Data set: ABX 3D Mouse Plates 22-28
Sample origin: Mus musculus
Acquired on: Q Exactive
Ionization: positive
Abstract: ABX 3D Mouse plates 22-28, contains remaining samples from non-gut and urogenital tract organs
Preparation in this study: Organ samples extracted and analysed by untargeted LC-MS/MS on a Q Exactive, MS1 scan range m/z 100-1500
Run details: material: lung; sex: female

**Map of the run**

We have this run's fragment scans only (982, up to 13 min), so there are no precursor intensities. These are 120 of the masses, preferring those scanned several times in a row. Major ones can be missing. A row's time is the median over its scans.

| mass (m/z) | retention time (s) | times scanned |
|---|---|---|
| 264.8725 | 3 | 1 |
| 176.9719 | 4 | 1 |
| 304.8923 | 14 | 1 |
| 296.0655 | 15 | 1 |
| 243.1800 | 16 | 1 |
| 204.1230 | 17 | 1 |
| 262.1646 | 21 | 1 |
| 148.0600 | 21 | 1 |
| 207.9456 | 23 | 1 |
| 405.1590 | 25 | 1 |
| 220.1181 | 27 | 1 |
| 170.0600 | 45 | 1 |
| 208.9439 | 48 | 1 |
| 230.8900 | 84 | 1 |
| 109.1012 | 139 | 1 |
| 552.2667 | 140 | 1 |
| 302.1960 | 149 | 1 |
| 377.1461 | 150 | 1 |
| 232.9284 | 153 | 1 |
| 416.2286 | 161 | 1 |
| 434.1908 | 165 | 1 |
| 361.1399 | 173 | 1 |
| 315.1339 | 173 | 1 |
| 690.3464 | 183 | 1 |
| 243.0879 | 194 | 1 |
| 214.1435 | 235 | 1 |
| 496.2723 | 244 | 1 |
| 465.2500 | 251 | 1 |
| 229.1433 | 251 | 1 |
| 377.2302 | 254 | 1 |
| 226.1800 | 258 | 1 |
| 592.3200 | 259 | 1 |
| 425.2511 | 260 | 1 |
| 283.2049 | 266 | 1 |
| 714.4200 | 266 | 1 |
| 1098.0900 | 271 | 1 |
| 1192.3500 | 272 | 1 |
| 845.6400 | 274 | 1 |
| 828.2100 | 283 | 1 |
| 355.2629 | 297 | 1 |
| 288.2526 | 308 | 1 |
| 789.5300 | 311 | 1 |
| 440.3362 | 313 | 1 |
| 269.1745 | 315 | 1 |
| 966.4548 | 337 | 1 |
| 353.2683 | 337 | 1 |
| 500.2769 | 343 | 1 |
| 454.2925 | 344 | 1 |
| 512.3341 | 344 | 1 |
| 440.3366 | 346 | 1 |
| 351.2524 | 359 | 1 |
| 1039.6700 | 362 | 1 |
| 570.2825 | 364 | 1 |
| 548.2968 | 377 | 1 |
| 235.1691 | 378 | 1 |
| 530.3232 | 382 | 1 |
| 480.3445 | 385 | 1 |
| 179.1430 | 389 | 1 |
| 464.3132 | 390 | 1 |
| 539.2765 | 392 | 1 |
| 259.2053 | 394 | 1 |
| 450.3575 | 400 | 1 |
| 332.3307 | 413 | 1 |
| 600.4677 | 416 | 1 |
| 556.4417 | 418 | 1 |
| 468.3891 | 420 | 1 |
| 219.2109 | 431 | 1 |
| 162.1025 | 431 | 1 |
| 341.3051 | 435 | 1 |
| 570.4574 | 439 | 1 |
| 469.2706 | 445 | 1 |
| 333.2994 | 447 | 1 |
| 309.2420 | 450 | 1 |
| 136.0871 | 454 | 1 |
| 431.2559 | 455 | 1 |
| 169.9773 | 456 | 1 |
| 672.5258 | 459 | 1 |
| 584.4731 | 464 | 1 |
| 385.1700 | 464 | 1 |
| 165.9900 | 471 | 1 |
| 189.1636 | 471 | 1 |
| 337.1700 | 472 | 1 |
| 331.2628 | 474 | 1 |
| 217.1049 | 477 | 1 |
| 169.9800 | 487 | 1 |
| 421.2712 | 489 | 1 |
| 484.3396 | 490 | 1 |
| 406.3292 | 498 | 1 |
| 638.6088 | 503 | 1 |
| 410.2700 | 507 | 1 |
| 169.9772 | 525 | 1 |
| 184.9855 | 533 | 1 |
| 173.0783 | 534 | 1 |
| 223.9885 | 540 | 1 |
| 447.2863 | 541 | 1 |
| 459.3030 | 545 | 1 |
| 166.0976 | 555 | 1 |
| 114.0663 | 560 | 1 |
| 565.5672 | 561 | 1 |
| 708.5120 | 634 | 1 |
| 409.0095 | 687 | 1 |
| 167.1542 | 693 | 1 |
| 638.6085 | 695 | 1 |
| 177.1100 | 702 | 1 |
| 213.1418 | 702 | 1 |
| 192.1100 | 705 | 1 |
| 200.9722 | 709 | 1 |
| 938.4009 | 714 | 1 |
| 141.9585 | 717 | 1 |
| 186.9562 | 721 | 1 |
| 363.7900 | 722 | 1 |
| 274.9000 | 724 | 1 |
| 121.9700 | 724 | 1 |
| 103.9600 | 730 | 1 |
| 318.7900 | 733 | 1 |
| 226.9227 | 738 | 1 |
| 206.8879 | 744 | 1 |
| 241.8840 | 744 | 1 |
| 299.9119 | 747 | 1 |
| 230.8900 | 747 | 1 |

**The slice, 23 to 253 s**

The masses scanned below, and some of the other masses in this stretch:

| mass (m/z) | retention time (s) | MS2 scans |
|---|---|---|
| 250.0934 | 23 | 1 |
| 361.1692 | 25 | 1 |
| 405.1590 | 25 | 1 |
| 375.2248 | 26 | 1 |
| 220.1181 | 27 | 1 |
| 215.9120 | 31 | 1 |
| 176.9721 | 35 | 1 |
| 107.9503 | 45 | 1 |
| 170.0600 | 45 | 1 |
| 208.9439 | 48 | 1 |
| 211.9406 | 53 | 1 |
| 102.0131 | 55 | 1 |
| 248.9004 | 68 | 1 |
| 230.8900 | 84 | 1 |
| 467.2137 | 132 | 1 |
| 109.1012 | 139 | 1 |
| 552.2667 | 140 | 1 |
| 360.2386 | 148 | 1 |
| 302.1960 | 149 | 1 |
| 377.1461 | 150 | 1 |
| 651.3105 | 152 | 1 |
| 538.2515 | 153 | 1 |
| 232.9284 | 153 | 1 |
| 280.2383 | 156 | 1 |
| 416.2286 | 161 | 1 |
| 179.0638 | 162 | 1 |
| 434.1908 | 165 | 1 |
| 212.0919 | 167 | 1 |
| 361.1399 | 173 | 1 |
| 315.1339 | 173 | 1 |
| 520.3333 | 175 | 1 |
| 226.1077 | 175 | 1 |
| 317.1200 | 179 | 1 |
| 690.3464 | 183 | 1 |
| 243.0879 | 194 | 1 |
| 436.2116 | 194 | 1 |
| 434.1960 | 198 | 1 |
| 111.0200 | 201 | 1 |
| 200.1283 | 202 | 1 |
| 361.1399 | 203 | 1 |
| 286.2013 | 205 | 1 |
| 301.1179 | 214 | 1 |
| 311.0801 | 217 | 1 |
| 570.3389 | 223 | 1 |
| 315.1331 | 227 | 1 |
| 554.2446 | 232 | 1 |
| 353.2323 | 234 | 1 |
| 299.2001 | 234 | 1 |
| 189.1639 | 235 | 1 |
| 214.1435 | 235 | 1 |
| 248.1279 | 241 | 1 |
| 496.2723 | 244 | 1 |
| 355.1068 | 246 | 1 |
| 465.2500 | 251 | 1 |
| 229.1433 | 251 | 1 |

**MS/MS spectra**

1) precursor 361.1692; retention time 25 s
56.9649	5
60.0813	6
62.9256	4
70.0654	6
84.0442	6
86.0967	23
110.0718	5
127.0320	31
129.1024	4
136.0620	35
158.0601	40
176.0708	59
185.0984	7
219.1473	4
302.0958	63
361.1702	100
Losses from the precursor: C3H9N to 302.0958. Low-mass fragments fit 136.0620 C5H6N5+, 129.1024 C6H13N2O+, 86.0967 C5H12N+, 84.0442 C4H6NO+, 70.0654 C4H8N+, 60.0813 C3H10N+. Candidate ion formulas, none certain: C18H25N4O2S+ 0.42.

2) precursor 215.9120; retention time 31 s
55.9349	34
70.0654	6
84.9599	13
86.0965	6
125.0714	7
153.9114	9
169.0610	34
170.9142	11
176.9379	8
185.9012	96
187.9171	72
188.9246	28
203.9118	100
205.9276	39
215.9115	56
Reads as inorganic or metal-containing ion. Estimated probability 0.80.

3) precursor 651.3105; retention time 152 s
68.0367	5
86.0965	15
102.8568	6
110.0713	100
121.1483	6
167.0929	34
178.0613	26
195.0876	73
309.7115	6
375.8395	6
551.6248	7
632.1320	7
Low-mass fragments fit 167.0929 C7H11N4O+, 110.0713 C5H8N3+, 86.0965 C5H12N+.

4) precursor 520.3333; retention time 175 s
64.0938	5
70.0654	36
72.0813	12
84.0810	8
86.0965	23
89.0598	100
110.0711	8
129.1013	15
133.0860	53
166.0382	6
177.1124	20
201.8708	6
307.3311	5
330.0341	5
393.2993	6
Ion formula probably C22H50NO12+. A better scan would help confirm this. Estimated probability 0.76.
Peak assignments:
- 89.0598 C4H9O2+
- 133.0860 C6H13O3+
- 177.1124 C8H17O4+

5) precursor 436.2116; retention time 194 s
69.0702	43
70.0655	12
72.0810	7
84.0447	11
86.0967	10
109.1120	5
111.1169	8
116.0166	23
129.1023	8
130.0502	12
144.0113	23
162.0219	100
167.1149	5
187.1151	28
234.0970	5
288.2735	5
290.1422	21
Likely formula C18H33N3O7S ([M+H]+, ion C18H34N3O7S+). Estimated probability 0.97. Likely class: Carboxylic acids and derivatives.
Peak assignments:
- 69.0702 C5H9+
- 70.0655 C4H8N+
- 72.0810 C4H10N+
- 84.0447 C4H6NO+
- 86.0967 C5H12N+
- 111.1169 C8H15+
- 116.0166 C4H6NOS+
- 129.1023 C6H13N2O+
- 130.0502 C5H8NO3+
- 144.0113 C5H6NO2S+
- 162.0219 C5H8NO3S+
- 187.1151 C10H19OS+
- 234.0970 C9H16NO6+
- 290.1422 C13H24NO4S+ (loss of C5H10N2O3)
Candidates for C18H33N3O7S [M+H]+, with the chance of each:
- NC(CCC(=O)NC(CSCCCCCCCCO)C(=O)NCC(=O)O)C(=O)O (in silico) 9%
- CCCCCC(CCO)SCC(NC(=O)CCC(N)C(=O)O)C(=O)NCC(=O)O (in silico) 6%
- other 85%

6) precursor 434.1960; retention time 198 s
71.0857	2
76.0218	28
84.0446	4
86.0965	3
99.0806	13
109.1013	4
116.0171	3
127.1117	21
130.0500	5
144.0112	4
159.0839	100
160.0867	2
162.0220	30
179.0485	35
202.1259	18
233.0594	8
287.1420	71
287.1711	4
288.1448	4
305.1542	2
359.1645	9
Likely formula C18H31N3O7S ([M+H]+, ion C18H32N3O7S+). Estimated probability 0.99. Likely class: Carboxylic acids and derivatives.
Peak assignments:
- 76.0218 C2H6NS+
- 84.0446 C4H6NO+
- 99.0806 C6H11O+
- 109.1013 C8H13+
- 127.1117 C8H15O+
- 130.0500 C5H8NO3+
- 144.0112 C5H6NO2S+
- 159.0839 C8H15OS+
- 162.0220 C5H8NO3S+
- 202.1259 C10H20NOS+
- 287.1420 C13H23N2O3S+ (loss of C5H9NO4)
- 359.1645 C16H27N2O5S+ (loss of C2H5NO2)
Candidates for C18H31N3O7S [M+H]+, with the chance of each:
- CCCCCC(=O)CCSCC(NC(=O)CCC(N)C(=O)O)C(=O)NCC(=O)O (in silico) 21%
- other 79%

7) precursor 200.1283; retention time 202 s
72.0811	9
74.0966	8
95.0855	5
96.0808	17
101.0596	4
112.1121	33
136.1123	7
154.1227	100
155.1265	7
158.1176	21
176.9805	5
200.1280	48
Likely formula C10H17NO3 ([M+H]+, ion C10H18NO3+). Estimated probability 0.97. Likely class: Carboxylic acids and derivatives.
Peak assignments:
- 72.0811 C4H10N+ (loss of C6H8O3)
- 74.0966 C4H12N+ (loss of C6H6O3)
- 95.0855 C7H11+ (loss of C3H7NO3)
- 96.0808 C6H10N+ (loss of C4H8O3)
- 101.0596 C5H9O2+ (loss of C5H9NO)
- 112.1121 C7H14N+ (loss of C3H4O3)
- 136.1123 C9H14N+ (loss of CH2O2 + H2O)
- 154.1227 C9H16NO+ (loss of CH2O2)
- 158.1176 C8H16NO2+ (loss of C2H2O)
- 200.1280 C10H18NO3+ precursor
Candidates for C10H17NO3 [M+H]+, with the chance of each:
- CC(=O)CC(C)=NC(C(=O)O)C(C)C (in silico) 15%
- other 85%

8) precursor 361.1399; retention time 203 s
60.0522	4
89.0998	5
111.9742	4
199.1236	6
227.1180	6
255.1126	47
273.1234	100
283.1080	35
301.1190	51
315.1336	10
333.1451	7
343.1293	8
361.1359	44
Likely formula C18H20N2O6 ([M+H]+, ion C18H21N2O6+). Estimated probability 0.95.
Peak assignments:
- 199.1236 C13H15N2+ (loss of C5H6O6)
- 227.1180 C14H15N2O+ (loss of C4H6O5)
- 255.1126 C15H15N2O2+ (loss of C3H6O4)
- 273.1234 C15H17N2O3+ (loss of C3H4O3)
- 283.1080 C16H15N2O3+ (loss of C2H6O3)
- 301.1190 C16H17N2O4+ (loss of C2H4O2)
- 315.1336 C17H19N2O4+ (loss of CH2O2)
- 333.1451 C17H21N2O5+ (loss of CO)
- 343.1293 C18H19N2O5+ (loss of H2O)
- 361.1359 C18H21N2O6+ precursor
Candidates for C18H20N2O6 [M+H]+, with the chance of each:
- CC1=C(CCC(=O)O)C(=Cc2[nH]c(C=O)c(C)c2CCC(=O)O)NC1=O (in silico) 9%
- Cc1c(-c2[nH]c(C=O)c(CCC(=O)O)c2C)[nH]c(C=O)c1CCC(=O)O (in silico) 3%
- Cc1c(C=O)[nH]c(-c2[nH]c(C=O)c(C)c2CCC(=O)O)c1CCC(=O)O (in silico) 3%
- other 85%

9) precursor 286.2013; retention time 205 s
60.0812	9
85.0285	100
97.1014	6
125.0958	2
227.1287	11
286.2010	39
Ion formula C15H28NO4+; adduct and structure open. Estimated probability 1.00. Likely class: Fatty Acyls.
Peak assignments:
- 60.0812 C3H10N+
- 85.0285 C4H5O2+
- 97.1014 C7H13+ (loss of C8H15NO4)
- 227.1287 C12H19O4+ (loss of C3H9N)
- 286.2010 C15H28NO4+ precursor

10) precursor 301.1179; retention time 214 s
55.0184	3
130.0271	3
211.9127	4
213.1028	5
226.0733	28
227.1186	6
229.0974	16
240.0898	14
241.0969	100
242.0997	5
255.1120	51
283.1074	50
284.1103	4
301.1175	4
Likely formula C16H16N2O4 ([M+H]+, ion C16H17N2O4+). Estimated probability 0.92.
Peak assignments:
- 213.1028 C13H13N2O+ (loss of C3H4O3)
- 226.0733 C13H10N2O2+•
- 227.1186 C14H15N2O+ (loss of C2H2O3)
- 229.0974 C13H13N2O2+ (loss of C3H4O2)
- 240.0898 C14H12N2O2+•
- 241.0969 C14H13N2O2+ (loss of C2H4O2)
- 255.1120 C15H15N2O2+ (loss of CH2O2)
- 283.1074 C16H15N2O3+ (loss of H2O)
- 301.1175 C16H17N2O4+ precursor
Candidates for C16H16N2O4 [M+H]+, with the chance of each:
- C=CC1=C(C)C(=CC2=NC(=O)C(CCC(=O)O)=C2C)NC1=O 16%
- other 84%

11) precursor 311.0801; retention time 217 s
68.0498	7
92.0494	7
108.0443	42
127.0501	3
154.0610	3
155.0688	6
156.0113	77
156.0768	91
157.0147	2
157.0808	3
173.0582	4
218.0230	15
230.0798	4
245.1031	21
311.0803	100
[M+H]+ of Sulfadimethoxine (C12H14N4O4S); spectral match. Nc1ccc(S(=O)(=O)Nc2cc(OC)nc(OC)n2)cc1 Ambiguous: Sulfadoxine (COc1ncnc(NS(=O)(=O)c2ccc(N)cc2)c1OC) fits too.
Peak assignments:
- 92.0494 C6H6N+
- 108.0443 C6H6NO+
- 127.0501 C5H7N2O2+ (loss of C7H8N2O2S)
- 154.0610 C6H8N3O2+ (loss of C6H7NO2S)
- 156.0113 C6H6NO2S+ (loss of C6H9N3O2)
- 156.0768 C6H10N3O2+ (loss of C6H5NO2S)
- 218.0230 C6H8N3O4S+ (loss of C6H7N)
- 245.1031 C12H13N4O2+ (loss of H2O2S)
- 311.0803 C12H15N4O4S+ precursor

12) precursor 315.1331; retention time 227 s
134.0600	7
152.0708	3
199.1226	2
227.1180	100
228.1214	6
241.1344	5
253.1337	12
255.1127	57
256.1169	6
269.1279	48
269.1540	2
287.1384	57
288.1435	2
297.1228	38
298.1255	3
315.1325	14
Likely formula C17H18N2O4 ([M+H]+, ion C17H19N2O4+). Estimated probability 0.81. Likely class: Tetrapyrroles and derivatives.
Peak assignments:
- 134.0600 C8H8NO+ (loss of C9H11NO3)
- 227.1180 C14H15N2O+ (loss of C3H4O3)
- 241.1344 C15H17N2O+ (loss of C2H2O3)
- 253.1337 C16H17N2O+ (loss of CH2O3)
- 255.1127 C15H15N2O2+ (loss of C2H4O2)
- 269.1279 C16H17N2O2+ (loss of CH2O2)
- 287.1384 C16H19N2O3+ (loss of CO)
- 297.1228 C17H17N2O3+ (loss of H2O)
- 315.1325 C17H19N2O4+ precursor
Candidates for C17H18N2O4 [M+H]+, with the chance of each:
- C=CC1=C(C)C(=O)NC1=Cc1[nH]c(C=O)c(CCC(=O)O)c1C 23%
- C=CC1=C(C)C(=Cc2[nH]c(C=O)c(CCC(=O)O)c2C)NC1=O 6%
- other 71%

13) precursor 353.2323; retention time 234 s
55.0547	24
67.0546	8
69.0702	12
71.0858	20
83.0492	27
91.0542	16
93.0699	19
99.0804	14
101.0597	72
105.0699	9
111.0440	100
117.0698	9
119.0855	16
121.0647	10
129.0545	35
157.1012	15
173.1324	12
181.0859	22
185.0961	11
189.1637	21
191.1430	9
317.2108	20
Ion formula C20H33O5+; adduct and structure open. Estimated probability 1.00.
Peak assignments:
- 55.0547 C4H7+
- 67.0546 C5H7+
- 69.0702 C5H9+
- 71.0858 C5H11+
- 83.0492 C5H7O+
- 91.0542 C7H7+
- 93.0699 C7H9+
- 99.0804 C6H11O+
- 101.0597 C5H9O2+
- 105.0699 C8H9+
- 111.0440 C6H7O2+
- 117.0698 C9H9+
- 119.0855 C9H11+
- 121.0647 C8H9O+
- 129.0545 C6H9O3+
- 157.1012 C12H13+
- 173.1324 C13H17+ (loss of C7H16O5)
- 181.0859 C10H13O3+ (loss of C10H20O2)
- 185.0961 C13H13O+
- 189.1637 C14H21+ (loss of C6H12O5)
- 191.1430 C13H19O+ (loss of C7H14O4)
- 317.2108 C20H29O3+ (loss of 2 H2O)

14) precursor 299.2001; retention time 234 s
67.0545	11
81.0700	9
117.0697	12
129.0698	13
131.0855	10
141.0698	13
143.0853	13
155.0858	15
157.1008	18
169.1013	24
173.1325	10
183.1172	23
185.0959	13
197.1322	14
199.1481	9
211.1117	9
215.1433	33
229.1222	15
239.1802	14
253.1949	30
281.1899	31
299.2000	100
Ion formula C20H27O2+; adduct and structure open. Estimated probability 1.00.
Peak assignments:
- 67.0545 C5H7+
- 81.0700 C6H9+
- 117.0697 C9H9+ (loss of C11H18O2)
- 129.0698 C10H9+ (loss of C10H18O2)
- 131.0855 C10H11+ (loss of C10H16O2)
- 141.0698 C11H9+ (loss of C9H18O2)
- 143.0853 C11H11+ (loss of C9H16O2)
- 155.0858 C12H11+ (loss of C8H16O2)
- 157.1008 C12H13+ (loss of C8H14O2)
- 169.1013 C13H13+ (loss of C7H14O2)
- 173.1325 C13H17+ (loss of C7H10O2)
- 183.1172 C14H15+ (loss of C6H12O2)
- 185.0959 C13H13O+ (loss of C7H14O)
- 197.1322 C15H17+ (loss of C5H10O2)
- 199.1481 C15H19+ (loss of C5H8O2)
- 211.1117 C15H15O+ (loss of C5H12O)
- 215.1433 C15H19O+ (loss of C5H8O)
- 229.1222 C15H17O2+ (loss of C5H10)
- 239.1802 C18H23+ (loss of C2H4O2)
- 253.1949 C19H25+ (loss of CH2O2)
- 281.1899 C20H25O+ (loss of H2O)
- 299.2000 C20H27O2+ precursor

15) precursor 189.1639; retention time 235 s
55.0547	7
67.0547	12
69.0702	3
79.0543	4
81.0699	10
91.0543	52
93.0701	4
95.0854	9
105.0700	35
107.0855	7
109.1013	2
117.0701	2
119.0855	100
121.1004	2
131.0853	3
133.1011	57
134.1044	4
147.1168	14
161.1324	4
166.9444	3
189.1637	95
Ion formula C14H21+; adduct and structure open. Estimated probability 1.00.
Peak assignments:
- 55.0547 C4H7+ (loss of C10H14)
- 67.0547 C5H7+ (loss of C9H14)
- 81.0699 C6H9+ (loss of C8H12)
- 91.0543 C7H7+ (loss of C7H14)
- 95.0854 C7H11+ (loss of C7H10)
- 105.0700 C8H9+ (loss of C6H12)
- 107.0855 C8H11+ (loss of C6H10)
- 119.0855 C9H11+ (loss of C5H10)
- 133.1011 C10H13+ (loss of C4H8)
- 147.1168 C11H15+ (loss of C3H6)
- 189.1637 C14H21+ precursor
Candidates for C14H22O [M+H-H2O]+, with the chance of each:
- C=CC=CC=CC=CC(O)CCCCC (in silico) 5%
- other 95%

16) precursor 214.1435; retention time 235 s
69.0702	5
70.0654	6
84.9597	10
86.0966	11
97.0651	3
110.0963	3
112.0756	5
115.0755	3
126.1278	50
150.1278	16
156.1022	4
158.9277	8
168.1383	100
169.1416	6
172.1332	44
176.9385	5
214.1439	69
Likely formula C11H19NO3 ([M+H]+, ion C11H20NO3+). Estimated probability 0.97. Likely class: Carboxylic acids and derivatives.
Peak assignments:
- 69.0702 C5H9+ (loss of C6H11NO3)
- 70.0654 C4H8N+ (loss of C7H12O3)
- 86.0966 C5H12N+ (loss of C6H8O3)
- 112.0756 C6H10NO+ (loss of C5H10O2)
- 126.1278 C8H16N+ (loss of C3H4O3)
- 150.1278 C10H16N+ (loss of CH2O2 + H2O)
- 156.1022 C8H14NO2+ (loss of C3H6O)
- 168.1383 C10H18NO+ (loss of CH2O2)
- 172.1332 C9H18NO2+ (loss of C2H2O)
- 214.1439 C11H20NO3+ precursor
Candidates for C11H19NO3 [M+H]+, with the chance of each:
- 4-methyl-2-[[(Z)-4-oxopent-2-en-2-yl]amino]pentanoic acid, CC(=O)C=C(C)NC(CC(C)C)C(=O)O 30%
- CCC(C)C(NC(C)=CC(C)=O)C(=O)O (in silico) 3%
- other 67%

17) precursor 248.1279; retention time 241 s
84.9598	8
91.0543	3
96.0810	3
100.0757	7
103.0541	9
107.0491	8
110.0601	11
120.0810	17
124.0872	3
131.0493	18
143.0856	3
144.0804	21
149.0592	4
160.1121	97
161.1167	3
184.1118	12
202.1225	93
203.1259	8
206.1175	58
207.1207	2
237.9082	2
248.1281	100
Likely formula C14H17NO3 ([M+H]+, ion C14H18NO3+). Estimated probability 0.99. Likely class: Carboxylic acids and derivatives.
Peak assignments:
- 100.0757 C5H10NO+ (loss of C9H8O2)
- 103.0541 C8H7+ (loss of C6H11NO3)
- 107.0491 C7H7O+ (loss of C7H11NO2)
- 110.0601 C6H8NO+ (loss of C8H10O2)
- 120.0810 C8H10N+ (loss of C6H8O3)
- 131.0493 C9H7O+ (loss of C5H11NO2)
- 144.0804 C10H10N+ (loss of C4H8O3)
- 160.1121 C11H14N+ (loss of C3H4O3)
- 184.1118 C13H14N+ (loss of CH2O2 + H2O)
- 202.1225 C13H16NO+ (loss of CH2O2)
- 206.1175 C12H16NO2+ (loss of C2H2O)
- 248.1281 C14H18NO3+ precursor
Candidates for C14H17NO3 [M+H]+, with the chance of each:
- 2-(4-oxopent-2-en-2-ylamino)-3-phenylpropanoic acid, CC(=O)C=C(C)NC(Cc1ccccc1)C(=O)O 44%
- other 56%

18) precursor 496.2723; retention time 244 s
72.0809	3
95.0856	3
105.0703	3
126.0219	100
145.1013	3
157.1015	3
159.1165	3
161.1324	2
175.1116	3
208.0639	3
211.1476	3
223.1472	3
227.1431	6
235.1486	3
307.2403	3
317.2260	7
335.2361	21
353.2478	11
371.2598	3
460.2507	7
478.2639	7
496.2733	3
Likely formula C26H41NO6S ([M+H]+, ion C26H42NO6S+). Estimated probability 0.83. Likely class: Steroids and steroid derivatives.
Peak assignments:
- 126.0219 C2H8NO3S+
- 227.1431 C16H19O+
- 317.2260 C24H29+
- 335.2361 C24H31O+
- 353.2478 C24H33O2+
- 460.2507 C26H38NO4S+ (loss of 2 H2O)
- 478.2639 C26H40NO5S+ (loss of H2O)
- 496.2733 C26H42NO6S+ precursor

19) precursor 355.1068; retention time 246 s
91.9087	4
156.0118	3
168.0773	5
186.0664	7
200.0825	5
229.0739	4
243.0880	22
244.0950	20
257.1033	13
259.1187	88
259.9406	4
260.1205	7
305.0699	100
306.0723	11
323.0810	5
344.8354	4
Likely formula C14H18N4O5S ([M+H]+, ion C14H19N4O5S+). Estimated probability 0.97.
Peak assignments:
- 168.0773 C7H10N3O2+ (loss of C7H9NO3S)
- 186.0664 C10H8N3O+ (loss of C4H11NO4S)
- 200.0825 C11H10N3O+ (loss of C3H9NO4S)
- 243.0880 C12H11N4O2+
- 244.0950 C12H12N4O2+•
- 257.1033 C13H13N4O2+
- 259.1187 C13H15N4O2+ (loss of CH4O3S)
- 305.0699 C13H13N4O3S+
- 323.0810 C13H15N4O4S+ (loss of CH4O)

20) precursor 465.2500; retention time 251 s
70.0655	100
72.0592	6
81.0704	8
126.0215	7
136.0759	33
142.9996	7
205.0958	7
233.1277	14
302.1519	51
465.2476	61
Low-mass fragments fit 136.0759 C8H10NO+, 81.0704 C6H9+, 70.0655 C4H8N+.

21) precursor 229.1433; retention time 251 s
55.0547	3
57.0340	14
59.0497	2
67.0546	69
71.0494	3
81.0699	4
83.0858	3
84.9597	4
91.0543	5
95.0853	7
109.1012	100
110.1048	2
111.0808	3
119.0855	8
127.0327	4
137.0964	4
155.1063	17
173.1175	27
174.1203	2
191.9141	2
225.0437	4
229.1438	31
Likely formula C12H20O4 ([M+H]+, ion C12H21O4+). Estimated probability 0.95.
Peak assignments:
- 57.0340 C3H5O+ (loss of C9H16O3)
- 67.0546 C5H7+ (loss of C7H14O4)
- 81.0699 C6H9+ (loss of C6H12O4)
- 91.0543 C7H7+
- 95.0853 C7H11+ (loss of C5H10O4)
- 109.1012 C8H13+ (loss of C4H8O4)
- 119.0855 C9H11+
- 137.0964 C9H13O+ (loss of C3H8O3)
- 155.1063 C9H15O2+ (loss of C3H6O2)
- 173.1175 C9H17O3+ (loss of C3H4O)
- 229.1438 C12H21O4+ precursor

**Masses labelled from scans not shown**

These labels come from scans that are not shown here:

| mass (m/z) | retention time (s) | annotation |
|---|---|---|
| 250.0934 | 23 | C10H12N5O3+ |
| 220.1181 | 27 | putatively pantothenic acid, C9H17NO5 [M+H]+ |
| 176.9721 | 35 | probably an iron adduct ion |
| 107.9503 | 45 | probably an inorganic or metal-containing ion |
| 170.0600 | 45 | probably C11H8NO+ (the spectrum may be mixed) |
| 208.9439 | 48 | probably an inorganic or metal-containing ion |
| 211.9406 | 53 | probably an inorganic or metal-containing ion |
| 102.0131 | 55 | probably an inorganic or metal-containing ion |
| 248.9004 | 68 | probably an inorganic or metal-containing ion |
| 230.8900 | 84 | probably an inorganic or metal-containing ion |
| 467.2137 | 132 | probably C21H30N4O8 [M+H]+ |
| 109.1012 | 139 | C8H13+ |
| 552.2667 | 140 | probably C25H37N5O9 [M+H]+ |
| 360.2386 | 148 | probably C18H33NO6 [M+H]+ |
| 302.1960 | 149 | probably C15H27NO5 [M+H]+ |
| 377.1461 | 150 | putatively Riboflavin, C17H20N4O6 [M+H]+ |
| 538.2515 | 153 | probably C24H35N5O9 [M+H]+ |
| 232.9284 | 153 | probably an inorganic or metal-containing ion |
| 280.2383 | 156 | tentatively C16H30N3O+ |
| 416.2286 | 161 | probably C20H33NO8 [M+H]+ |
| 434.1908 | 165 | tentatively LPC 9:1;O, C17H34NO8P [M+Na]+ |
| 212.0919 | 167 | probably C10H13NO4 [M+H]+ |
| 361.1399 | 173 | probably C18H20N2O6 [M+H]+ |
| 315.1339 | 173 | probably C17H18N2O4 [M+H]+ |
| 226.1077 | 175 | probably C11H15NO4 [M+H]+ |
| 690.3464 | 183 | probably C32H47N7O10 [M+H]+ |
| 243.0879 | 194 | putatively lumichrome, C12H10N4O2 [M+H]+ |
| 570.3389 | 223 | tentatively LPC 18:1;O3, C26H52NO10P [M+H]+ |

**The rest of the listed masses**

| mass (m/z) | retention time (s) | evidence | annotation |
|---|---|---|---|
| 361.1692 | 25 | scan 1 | no label |
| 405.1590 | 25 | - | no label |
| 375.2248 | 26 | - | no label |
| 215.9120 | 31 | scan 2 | probably an inorganic or metal-containing ion |
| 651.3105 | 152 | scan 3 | no label |
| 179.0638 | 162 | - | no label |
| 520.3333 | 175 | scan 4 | tentatively C22H50NO12+ |
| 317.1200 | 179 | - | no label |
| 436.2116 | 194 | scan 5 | probably C18H33N3O7S [M+H]+ |
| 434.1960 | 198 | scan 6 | probably C18H31N3O7S [M+H]+ |
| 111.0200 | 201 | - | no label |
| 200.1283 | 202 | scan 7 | probably C10H17NO3 [M+H]+ |
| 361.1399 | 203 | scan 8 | probably C18H20N2O6 [M+H]+ |
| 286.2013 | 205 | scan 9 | C15H28NO4+ |
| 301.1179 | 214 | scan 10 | probably C16H16N2O4 [M+H]+ |
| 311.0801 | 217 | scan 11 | putatively Sulfadimethoxine or an isomer, C12H14N4O4S [M+H]+, often an added standard |
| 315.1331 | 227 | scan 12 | probably C17H18N2O4 [M+H]+ |
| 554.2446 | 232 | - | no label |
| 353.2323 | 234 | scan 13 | C20H33O5+ |
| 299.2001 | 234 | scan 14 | C20H27O2+ |
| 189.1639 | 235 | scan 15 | C14H21+ |
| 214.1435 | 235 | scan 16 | probably C11H19NO3 [M+H]+ |
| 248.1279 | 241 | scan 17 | probably C14H17NO3 [M+H]+ |
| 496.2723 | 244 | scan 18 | probably C26H41NO6S [M+H]+ |
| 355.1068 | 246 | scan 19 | probably C14H18N4O5S [M+H]+ |
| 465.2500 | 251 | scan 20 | no label |
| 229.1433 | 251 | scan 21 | probably C12H20O4 [M+H]+ |